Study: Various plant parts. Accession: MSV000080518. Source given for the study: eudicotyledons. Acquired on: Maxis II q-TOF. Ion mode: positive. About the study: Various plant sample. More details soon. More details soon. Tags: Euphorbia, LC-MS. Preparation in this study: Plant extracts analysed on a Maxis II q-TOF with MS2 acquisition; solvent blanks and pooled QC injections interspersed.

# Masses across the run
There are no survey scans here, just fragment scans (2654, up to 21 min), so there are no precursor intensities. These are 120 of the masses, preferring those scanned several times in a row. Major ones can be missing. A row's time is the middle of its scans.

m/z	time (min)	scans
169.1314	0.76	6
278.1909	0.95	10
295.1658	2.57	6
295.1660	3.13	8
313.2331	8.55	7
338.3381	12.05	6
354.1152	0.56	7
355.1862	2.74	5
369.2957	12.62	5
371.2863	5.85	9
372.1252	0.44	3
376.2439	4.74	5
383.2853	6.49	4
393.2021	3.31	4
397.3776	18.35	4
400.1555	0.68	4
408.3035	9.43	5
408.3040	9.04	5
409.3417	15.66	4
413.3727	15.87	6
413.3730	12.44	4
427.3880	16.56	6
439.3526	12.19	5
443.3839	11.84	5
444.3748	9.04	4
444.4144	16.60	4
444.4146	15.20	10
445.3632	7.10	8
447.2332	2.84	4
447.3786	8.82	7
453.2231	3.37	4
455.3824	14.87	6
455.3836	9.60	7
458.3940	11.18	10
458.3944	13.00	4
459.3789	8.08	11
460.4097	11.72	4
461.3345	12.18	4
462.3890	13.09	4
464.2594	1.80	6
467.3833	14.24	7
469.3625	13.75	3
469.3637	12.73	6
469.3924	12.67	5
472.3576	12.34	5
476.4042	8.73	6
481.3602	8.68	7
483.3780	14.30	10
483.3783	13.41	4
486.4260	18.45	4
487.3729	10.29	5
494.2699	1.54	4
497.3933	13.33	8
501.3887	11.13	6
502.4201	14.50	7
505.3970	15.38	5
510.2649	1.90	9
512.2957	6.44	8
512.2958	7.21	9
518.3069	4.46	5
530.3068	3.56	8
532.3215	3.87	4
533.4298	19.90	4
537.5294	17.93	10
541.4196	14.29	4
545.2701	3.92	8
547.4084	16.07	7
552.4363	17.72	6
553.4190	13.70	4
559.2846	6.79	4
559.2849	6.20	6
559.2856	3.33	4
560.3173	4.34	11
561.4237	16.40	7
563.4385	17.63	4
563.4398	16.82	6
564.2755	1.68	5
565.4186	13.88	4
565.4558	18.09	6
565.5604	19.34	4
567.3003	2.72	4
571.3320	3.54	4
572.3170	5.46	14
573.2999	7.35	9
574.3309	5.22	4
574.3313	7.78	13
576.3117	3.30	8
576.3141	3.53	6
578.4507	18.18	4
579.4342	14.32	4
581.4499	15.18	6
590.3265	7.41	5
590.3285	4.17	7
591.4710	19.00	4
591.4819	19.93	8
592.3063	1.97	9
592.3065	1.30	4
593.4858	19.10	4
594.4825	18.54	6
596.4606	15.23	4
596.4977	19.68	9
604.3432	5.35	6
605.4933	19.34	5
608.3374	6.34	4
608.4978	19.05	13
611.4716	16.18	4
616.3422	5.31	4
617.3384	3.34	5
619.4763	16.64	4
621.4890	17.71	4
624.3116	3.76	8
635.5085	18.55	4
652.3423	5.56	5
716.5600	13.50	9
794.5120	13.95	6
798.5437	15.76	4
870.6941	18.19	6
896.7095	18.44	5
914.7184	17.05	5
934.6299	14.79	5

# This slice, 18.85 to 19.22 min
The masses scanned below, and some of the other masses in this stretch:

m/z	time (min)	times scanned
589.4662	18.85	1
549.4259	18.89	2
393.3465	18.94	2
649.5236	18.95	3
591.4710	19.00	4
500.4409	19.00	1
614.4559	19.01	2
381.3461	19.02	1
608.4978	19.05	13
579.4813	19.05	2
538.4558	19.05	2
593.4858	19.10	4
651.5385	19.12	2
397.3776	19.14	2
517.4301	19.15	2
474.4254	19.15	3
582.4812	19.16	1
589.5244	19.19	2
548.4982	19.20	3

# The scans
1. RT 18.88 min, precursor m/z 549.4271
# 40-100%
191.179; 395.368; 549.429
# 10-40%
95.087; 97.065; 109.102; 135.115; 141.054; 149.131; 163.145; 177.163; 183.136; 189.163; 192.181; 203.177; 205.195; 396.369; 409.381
Fragments with one fitting formula: 109.102 C8H13+, 95.087 C7H11+. Formula candidates: C32H57N2O5+ 0.29.

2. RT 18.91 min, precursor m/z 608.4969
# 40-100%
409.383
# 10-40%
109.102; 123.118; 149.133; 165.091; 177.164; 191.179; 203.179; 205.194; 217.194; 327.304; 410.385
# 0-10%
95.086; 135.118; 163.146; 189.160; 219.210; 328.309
Fragments with one fitting formula: 109.102 C8H13+, 95.086 C7H11+. Formula candidates: C35H66N3O5+ 0.09.

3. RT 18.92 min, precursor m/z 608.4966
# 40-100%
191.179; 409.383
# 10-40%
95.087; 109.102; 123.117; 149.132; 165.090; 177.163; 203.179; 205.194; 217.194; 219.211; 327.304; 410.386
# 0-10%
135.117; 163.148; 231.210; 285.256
Fragments with one fitting formula: 109.102 C8H13+, 95.087 C7H11+.

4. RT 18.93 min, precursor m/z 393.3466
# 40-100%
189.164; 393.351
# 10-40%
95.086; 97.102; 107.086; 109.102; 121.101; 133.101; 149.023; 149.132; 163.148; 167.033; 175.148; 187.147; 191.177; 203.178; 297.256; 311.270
Best ion formula, uncertain: C29H45+. Estimated probability 0.75.
Assigned peaks:
  m/z 393.351 C29H45+ (precursor)
  m/z 311.270 C23H35+ (C6H10 lost)
  m/z 297.256 C22H33+ (C7H12 lost)
  m/z 203.178 C15H23+
  m/z 189.164 C14H21+
  m/z 187.147 C14H19+
  m/z 133.101 C10H13+
  m/z 109.102 C8H13+
  m/z 107.086 C8H11+
  m/z 97.102 C7H13+
  m/z 95.086 C7H11+

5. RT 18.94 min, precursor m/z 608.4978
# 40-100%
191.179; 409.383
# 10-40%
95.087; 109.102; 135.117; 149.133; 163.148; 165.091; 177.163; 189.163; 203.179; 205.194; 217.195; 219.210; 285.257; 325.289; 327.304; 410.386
Fragments with one fitting formula: 109.102 C8H13+, 95.087 C7H11+. Formula candidates: C40H66NO3+ 0.10.

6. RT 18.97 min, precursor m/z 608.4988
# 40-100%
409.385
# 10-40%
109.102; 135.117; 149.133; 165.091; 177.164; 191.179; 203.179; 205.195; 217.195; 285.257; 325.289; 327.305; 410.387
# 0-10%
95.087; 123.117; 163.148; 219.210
Best ion formula, uncertain: C38H67NNaO3+. This ion alone may not settle the call. Estimated probability 0.79.
Assigned peaks:
  m/z 409.385 C30H49+
  m/z 217.195 C16H25+
  m/z 205.195 C15H25+
  m/z 203.179 C15H23+
  m/z 177.164 C13H21+
  m/z 165.091 C10H13O2+
  m/z 109.102 C8H13+
  m/z 95.087 C7H11+

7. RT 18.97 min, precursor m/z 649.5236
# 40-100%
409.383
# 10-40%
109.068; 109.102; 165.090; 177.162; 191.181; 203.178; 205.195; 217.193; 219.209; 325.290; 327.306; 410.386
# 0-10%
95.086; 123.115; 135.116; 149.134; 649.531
Fragments with one fitting formula: 109.102 C8H13+.

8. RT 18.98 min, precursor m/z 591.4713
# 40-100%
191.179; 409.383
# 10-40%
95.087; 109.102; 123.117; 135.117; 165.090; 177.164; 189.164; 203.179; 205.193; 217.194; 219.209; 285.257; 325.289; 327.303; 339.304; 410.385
Best ion formula, uncertain: C38H64NaO3+. This ion alone may not settle the call. Estimated probability 0.80.
Assigned peaks:
  m/z 189.164 C14H21+
  m/z 177.164 C13H21+
  m/z 165.090 C10H13O2+
  m/z 109.102 C8H13+
  m/z 95.087 C7H11+

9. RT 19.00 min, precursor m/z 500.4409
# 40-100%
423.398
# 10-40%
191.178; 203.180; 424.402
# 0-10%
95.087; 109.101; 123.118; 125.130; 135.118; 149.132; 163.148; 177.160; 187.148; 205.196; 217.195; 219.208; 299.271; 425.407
Likely formula C33H54O2 ([M+NH4]+, ion C33H58NO2+). Estimated probability 0.94.
Assigned peaks:
  m/z 423.398 C31H51+ (C2H7NO2 lost)
  m/z 299.271 C22H35+
  m/z 217.195 C16H25+
  m/z 205.196 C15H25+
  m/z 203.180 C15H23+
  m/z 125.130 C9H17+
  m/z 109.101 C8H13+

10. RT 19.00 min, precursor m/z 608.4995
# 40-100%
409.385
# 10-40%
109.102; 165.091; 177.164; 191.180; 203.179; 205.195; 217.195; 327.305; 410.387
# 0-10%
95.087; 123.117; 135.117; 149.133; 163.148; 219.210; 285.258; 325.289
Best ion formula, uncertain: C38H67NNaO3+. This ion alone may not settle the call. Estimated probability 0.81.
Assigned peaks:
  m/z 409.385 C30H49+
  m/z 217.195 C16H25+
  m/z 203.179 C15H23+
  m/z 177.164 C13H21+
  m/z 165.091 C10H13O2+
  m/z 109.102 C8H13+
  m/z 95.087 C7H11+

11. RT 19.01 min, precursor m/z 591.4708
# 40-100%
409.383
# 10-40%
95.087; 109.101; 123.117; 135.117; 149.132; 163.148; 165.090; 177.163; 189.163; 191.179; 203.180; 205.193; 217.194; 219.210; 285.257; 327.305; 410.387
Best ion formula, uncertain: C38H64NaO3+. This ion alone may not settle the call. Estimated probability 0.81.
Assigned peaks:
  m/z 203.180 C15H23+
  m/z 177.163 C13H21+
  m/z 165.090 C10H13O2+
  m/z 109.101 C8H13+
  m/z 95.087 C7H11+

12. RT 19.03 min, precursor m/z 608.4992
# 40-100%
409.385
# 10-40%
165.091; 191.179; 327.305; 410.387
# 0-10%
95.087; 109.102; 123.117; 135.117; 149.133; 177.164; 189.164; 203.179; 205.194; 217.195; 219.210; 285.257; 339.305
Best ion formula, uncertain: C38H67NNaO3+. This ion alone may not settle the call. Estimated probability 0.81.
Assigned peaks:
  m/z 409.385 C30H49+
  m/z 217.195 C16H25+
  m/z 203.179 C15H23+
  m/z 189.164 C14H21+
  m/z 177.164 C13H21+
  m/z 165.091 C10H13O2+
  m/z 109.102 C8H13+
  m/z 95.087 C7H11+

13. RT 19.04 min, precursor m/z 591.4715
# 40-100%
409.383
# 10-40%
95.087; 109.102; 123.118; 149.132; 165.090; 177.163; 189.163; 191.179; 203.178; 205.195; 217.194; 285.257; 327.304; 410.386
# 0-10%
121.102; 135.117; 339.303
Best ion formula, uncertain: C38H64NaO3+. This ion alone may not settle the call. Estimated probability 0.81.
Assigned peaks:
  m/z 165.090 C10H13O2+
  m/z 109.102 C8H13+
  m/z 95.087 C7H11+

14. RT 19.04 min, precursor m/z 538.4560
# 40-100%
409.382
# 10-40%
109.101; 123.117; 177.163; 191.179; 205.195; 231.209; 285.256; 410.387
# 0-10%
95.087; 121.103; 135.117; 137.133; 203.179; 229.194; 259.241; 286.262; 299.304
Fragments with one fitting formula: 137.133 C10H17+, 109.101 C8H13+, 95.087 C7H11+. Formula candidates: C36H60NO2+ 0.18.

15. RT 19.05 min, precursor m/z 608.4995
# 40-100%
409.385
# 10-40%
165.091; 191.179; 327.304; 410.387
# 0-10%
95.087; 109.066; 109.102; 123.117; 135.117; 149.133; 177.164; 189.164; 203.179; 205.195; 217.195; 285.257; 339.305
Best ion formula, uncertain: C38H67NNaO3+. This ion alone may not settle the call. Estimated probability 0.62.
Assigned peaks:
  m/z 409.385 C30H49+
  m/z 203.179 C15H23+
  m/z 189.164 C14H21+
  m/z 177.164 C13H21+
  m/z 165.091 C10H13O2+
  m/z 109.102 C8H13+
  m/z 109.066 C7H9O+

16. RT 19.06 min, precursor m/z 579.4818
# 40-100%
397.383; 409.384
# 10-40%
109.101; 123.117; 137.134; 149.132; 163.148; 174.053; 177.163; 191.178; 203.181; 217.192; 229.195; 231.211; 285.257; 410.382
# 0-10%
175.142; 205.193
Fragments with one fitting formula: 137.134 C10H17+, 109.101 C8H13+.

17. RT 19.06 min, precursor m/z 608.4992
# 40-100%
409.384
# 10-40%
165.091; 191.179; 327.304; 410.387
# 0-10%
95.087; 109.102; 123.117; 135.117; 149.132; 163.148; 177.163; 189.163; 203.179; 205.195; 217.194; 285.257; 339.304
Best ion formula, uncertain: C38H67NNaO3+. This ion alone may not settle the call. Estimated probability 0.73.
Assigned peaks:
  m/z 189.163 C14H21+
  m/z 177.163 C13H21+
  m/z 165.091 C10H13O2+
  m/z 109.102 C8H13+
  m/z 95.087 C7H11+

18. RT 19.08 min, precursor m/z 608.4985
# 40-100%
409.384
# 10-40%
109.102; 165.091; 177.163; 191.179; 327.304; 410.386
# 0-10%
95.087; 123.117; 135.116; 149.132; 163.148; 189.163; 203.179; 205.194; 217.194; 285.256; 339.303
Best ion formula, uncertain: C38H67NNaO3+. This ion alone may not settle the call. Estimated probability 0.69.
Assigned peaks:
  m/z 177.163 C13H21+
  m/z 165.091 C10H13O2+
  m/z 109.102 C8H13+
  m/z 95.087 C7H11+

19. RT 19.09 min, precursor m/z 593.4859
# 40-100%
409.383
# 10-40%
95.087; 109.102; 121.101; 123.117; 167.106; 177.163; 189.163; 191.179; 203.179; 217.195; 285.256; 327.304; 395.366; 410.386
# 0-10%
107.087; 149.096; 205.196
Best ion formula, uncertain: C40H65O3+. A better scan would help confirm this. Estimated probability 0.68.
Assigned peaks:
  m/z 409.383 C30H49+
  m/z 395.366 C29H47+
  m/z 327.304 C24H39+
  m/z 285.256 C21H33+
  m/z 217.195 C16H25+
  m/z 205.196 C15H25+
  m/z 203.179 C15H23+
  m/z 189.163 C14H21+
  m/z 177.163 C13H21+
  m/z 167.106 C10H15O2+
  m/z 149.096 C10H13O+
  m/z 109.102 C8H13+
  m/z 107.087 C8H11+

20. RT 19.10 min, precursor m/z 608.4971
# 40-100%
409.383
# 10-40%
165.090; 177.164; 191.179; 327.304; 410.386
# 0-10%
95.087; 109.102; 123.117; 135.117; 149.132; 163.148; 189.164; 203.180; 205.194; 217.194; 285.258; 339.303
Fragments with one fitting formula: 109.102 C8H13+, 95.087 C7H11+. Formula candidates: C40H66NO3+ 0.10.

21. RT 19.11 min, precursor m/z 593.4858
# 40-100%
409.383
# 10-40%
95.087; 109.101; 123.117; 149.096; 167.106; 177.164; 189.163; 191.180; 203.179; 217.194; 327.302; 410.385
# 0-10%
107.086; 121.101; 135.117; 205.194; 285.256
Likely formula C40H64O3 ([M+H]+, ion C40H65O3+). A better scan would help confirm this. Estimated probability 0.74.
Assigned peaks:
  m/z 409.383 C30H49+
  m/z 327.302 C24H39+
  m/z 285.256 C21H33+
  m/z 217.194 C16H25+
  m/z 205.194 C15H25+
  m/z 203.179 C15H23+
  m/z 189.163 C14H21+
  m/z 177.164 C13H21+
  m/z 167.106 C10H15O2+
  m/z 149.096 C10H13O+
  m/z 109.101 C8H13+
  m/z 107.086 C8H11+
  m/z 95.087 C7H11+

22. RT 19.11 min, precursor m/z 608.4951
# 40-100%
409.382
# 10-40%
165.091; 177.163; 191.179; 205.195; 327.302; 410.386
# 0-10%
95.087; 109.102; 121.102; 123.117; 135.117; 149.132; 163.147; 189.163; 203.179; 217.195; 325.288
Fragments with one fitting formula: 109.102 C8H13+, 95.087 C7H11+.

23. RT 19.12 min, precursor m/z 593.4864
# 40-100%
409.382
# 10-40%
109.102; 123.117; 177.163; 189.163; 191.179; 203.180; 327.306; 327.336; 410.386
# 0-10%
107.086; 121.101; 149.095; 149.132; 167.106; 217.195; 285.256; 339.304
Likely formula C40H64O3 ([M+H]+, ion C40H65O3+). A better scan would help confirm this. Estimated probability 0.71.
Assigned peaks:
  m/z 409.382 C30H49+
  m/z 339.304 C25H39+
  m/z 327.306 C24H39+
  m/z 285.256 C21H33+
  m/z 217.195 C16H25+
  m/z 203.180 C15H23+
  m/z 189.163 C14H21+
  m/z 177.163 C13H21+
  m/z 167.106 C10H15O2+
  m/z 149.095 C10H13O+
  m/z 109.102 C8H13+
  m/z 107.086 C8H11+

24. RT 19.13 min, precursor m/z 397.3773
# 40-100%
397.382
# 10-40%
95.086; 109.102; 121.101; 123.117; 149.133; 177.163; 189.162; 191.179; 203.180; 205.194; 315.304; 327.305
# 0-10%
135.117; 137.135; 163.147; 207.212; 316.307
Composition C29H49+; not identified further. Estimated probability 0.97.
Assigned peaks:
  m/z 397.382 C29H49+ (precursor)
  m/z 327.305 C24H39+ (C5H10 lost)
  m/z 315.304 C23H39+ (C6H10 lost)
  m/z 207.212 C15H27+
  m/z 205.194 C15H25+
  m/z 203.180 C15H23+
  m/z 189.162 C14H21+
  m/z 177.163 C13H21+
  m/z 109.102 C8H13+
  m/z 95.086 C7H11+

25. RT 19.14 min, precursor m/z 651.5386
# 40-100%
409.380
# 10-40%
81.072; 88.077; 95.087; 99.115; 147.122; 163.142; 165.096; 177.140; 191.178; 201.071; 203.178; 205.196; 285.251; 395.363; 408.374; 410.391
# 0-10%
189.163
Fragments with one fitting formula: 99.115 C7H15+, 95.087 C7H11+, 88.077 C4H10NO+.

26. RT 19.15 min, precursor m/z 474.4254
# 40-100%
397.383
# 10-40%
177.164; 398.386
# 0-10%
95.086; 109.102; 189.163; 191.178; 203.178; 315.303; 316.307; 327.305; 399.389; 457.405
Best ion formula, uncertain: C31H56NO2+. A better scan would help confirm this. Estimated probability 0.81.
Assigned peaks:
  m/z 397.383 C29H49+ (C2H7NO2 lost)
  m/z 315.303 C23H39+
  m/z 177.164 C13H21+

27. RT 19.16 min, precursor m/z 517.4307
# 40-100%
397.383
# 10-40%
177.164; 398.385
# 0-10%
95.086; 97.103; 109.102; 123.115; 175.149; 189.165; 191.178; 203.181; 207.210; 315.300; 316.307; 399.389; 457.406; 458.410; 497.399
Formula candidates: C33H57O4+ 0.12.

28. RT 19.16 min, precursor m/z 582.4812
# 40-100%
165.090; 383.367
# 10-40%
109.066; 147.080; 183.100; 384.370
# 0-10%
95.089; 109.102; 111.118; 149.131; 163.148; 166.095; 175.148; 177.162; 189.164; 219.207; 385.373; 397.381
Formula candidates: C38H64NO3+ 0.11.

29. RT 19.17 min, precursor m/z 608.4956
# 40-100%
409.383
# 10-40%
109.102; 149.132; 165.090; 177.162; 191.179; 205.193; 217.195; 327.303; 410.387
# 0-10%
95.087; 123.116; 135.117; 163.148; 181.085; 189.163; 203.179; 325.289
Fragments with one fitting formula: 109.102 C8H13+, 95.087 C7H11+.

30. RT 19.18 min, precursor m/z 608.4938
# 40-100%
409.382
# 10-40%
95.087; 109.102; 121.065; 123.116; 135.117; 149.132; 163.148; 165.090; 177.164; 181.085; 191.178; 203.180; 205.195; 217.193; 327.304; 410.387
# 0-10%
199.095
Fragments with one fitting formula: 109.102 C8H13+, 95.087 C7H11+.

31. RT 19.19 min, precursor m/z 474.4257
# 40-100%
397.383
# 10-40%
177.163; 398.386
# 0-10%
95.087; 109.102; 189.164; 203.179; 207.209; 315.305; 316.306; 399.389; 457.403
Best ion formula, uncertain: C31H56NO2+. A better scan would help confirm this. Estimated probability 0.68.
Assigned peaks:
  m/z 397.383 C29H49+ (C2H7NO2 lost)
  m/z 315.305 C23H39+
  m/z 177.163 C13H21+

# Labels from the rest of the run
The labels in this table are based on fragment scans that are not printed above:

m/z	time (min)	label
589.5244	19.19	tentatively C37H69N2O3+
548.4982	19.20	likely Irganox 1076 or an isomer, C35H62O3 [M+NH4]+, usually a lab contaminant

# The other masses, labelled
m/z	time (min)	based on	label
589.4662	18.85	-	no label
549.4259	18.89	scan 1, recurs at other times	no label (perhaps background, or a peak's tail)
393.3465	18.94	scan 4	tentatively C29H45+
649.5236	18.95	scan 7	no label
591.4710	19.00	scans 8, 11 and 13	tentatively C38H64NaO3+
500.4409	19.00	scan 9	probably C33H54O2 [M+NH4]+
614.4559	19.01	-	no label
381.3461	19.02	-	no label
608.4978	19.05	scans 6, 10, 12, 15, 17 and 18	tentatively C38H67NNaO3+
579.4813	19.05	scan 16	no label
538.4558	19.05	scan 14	no label
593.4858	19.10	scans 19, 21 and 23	probably C40H64O3 [M+H]+
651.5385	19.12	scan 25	no label
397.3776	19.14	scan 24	C29H49+
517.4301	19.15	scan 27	no label
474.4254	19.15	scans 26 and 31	tentatively C31H56NO2+
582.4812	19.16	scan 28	no label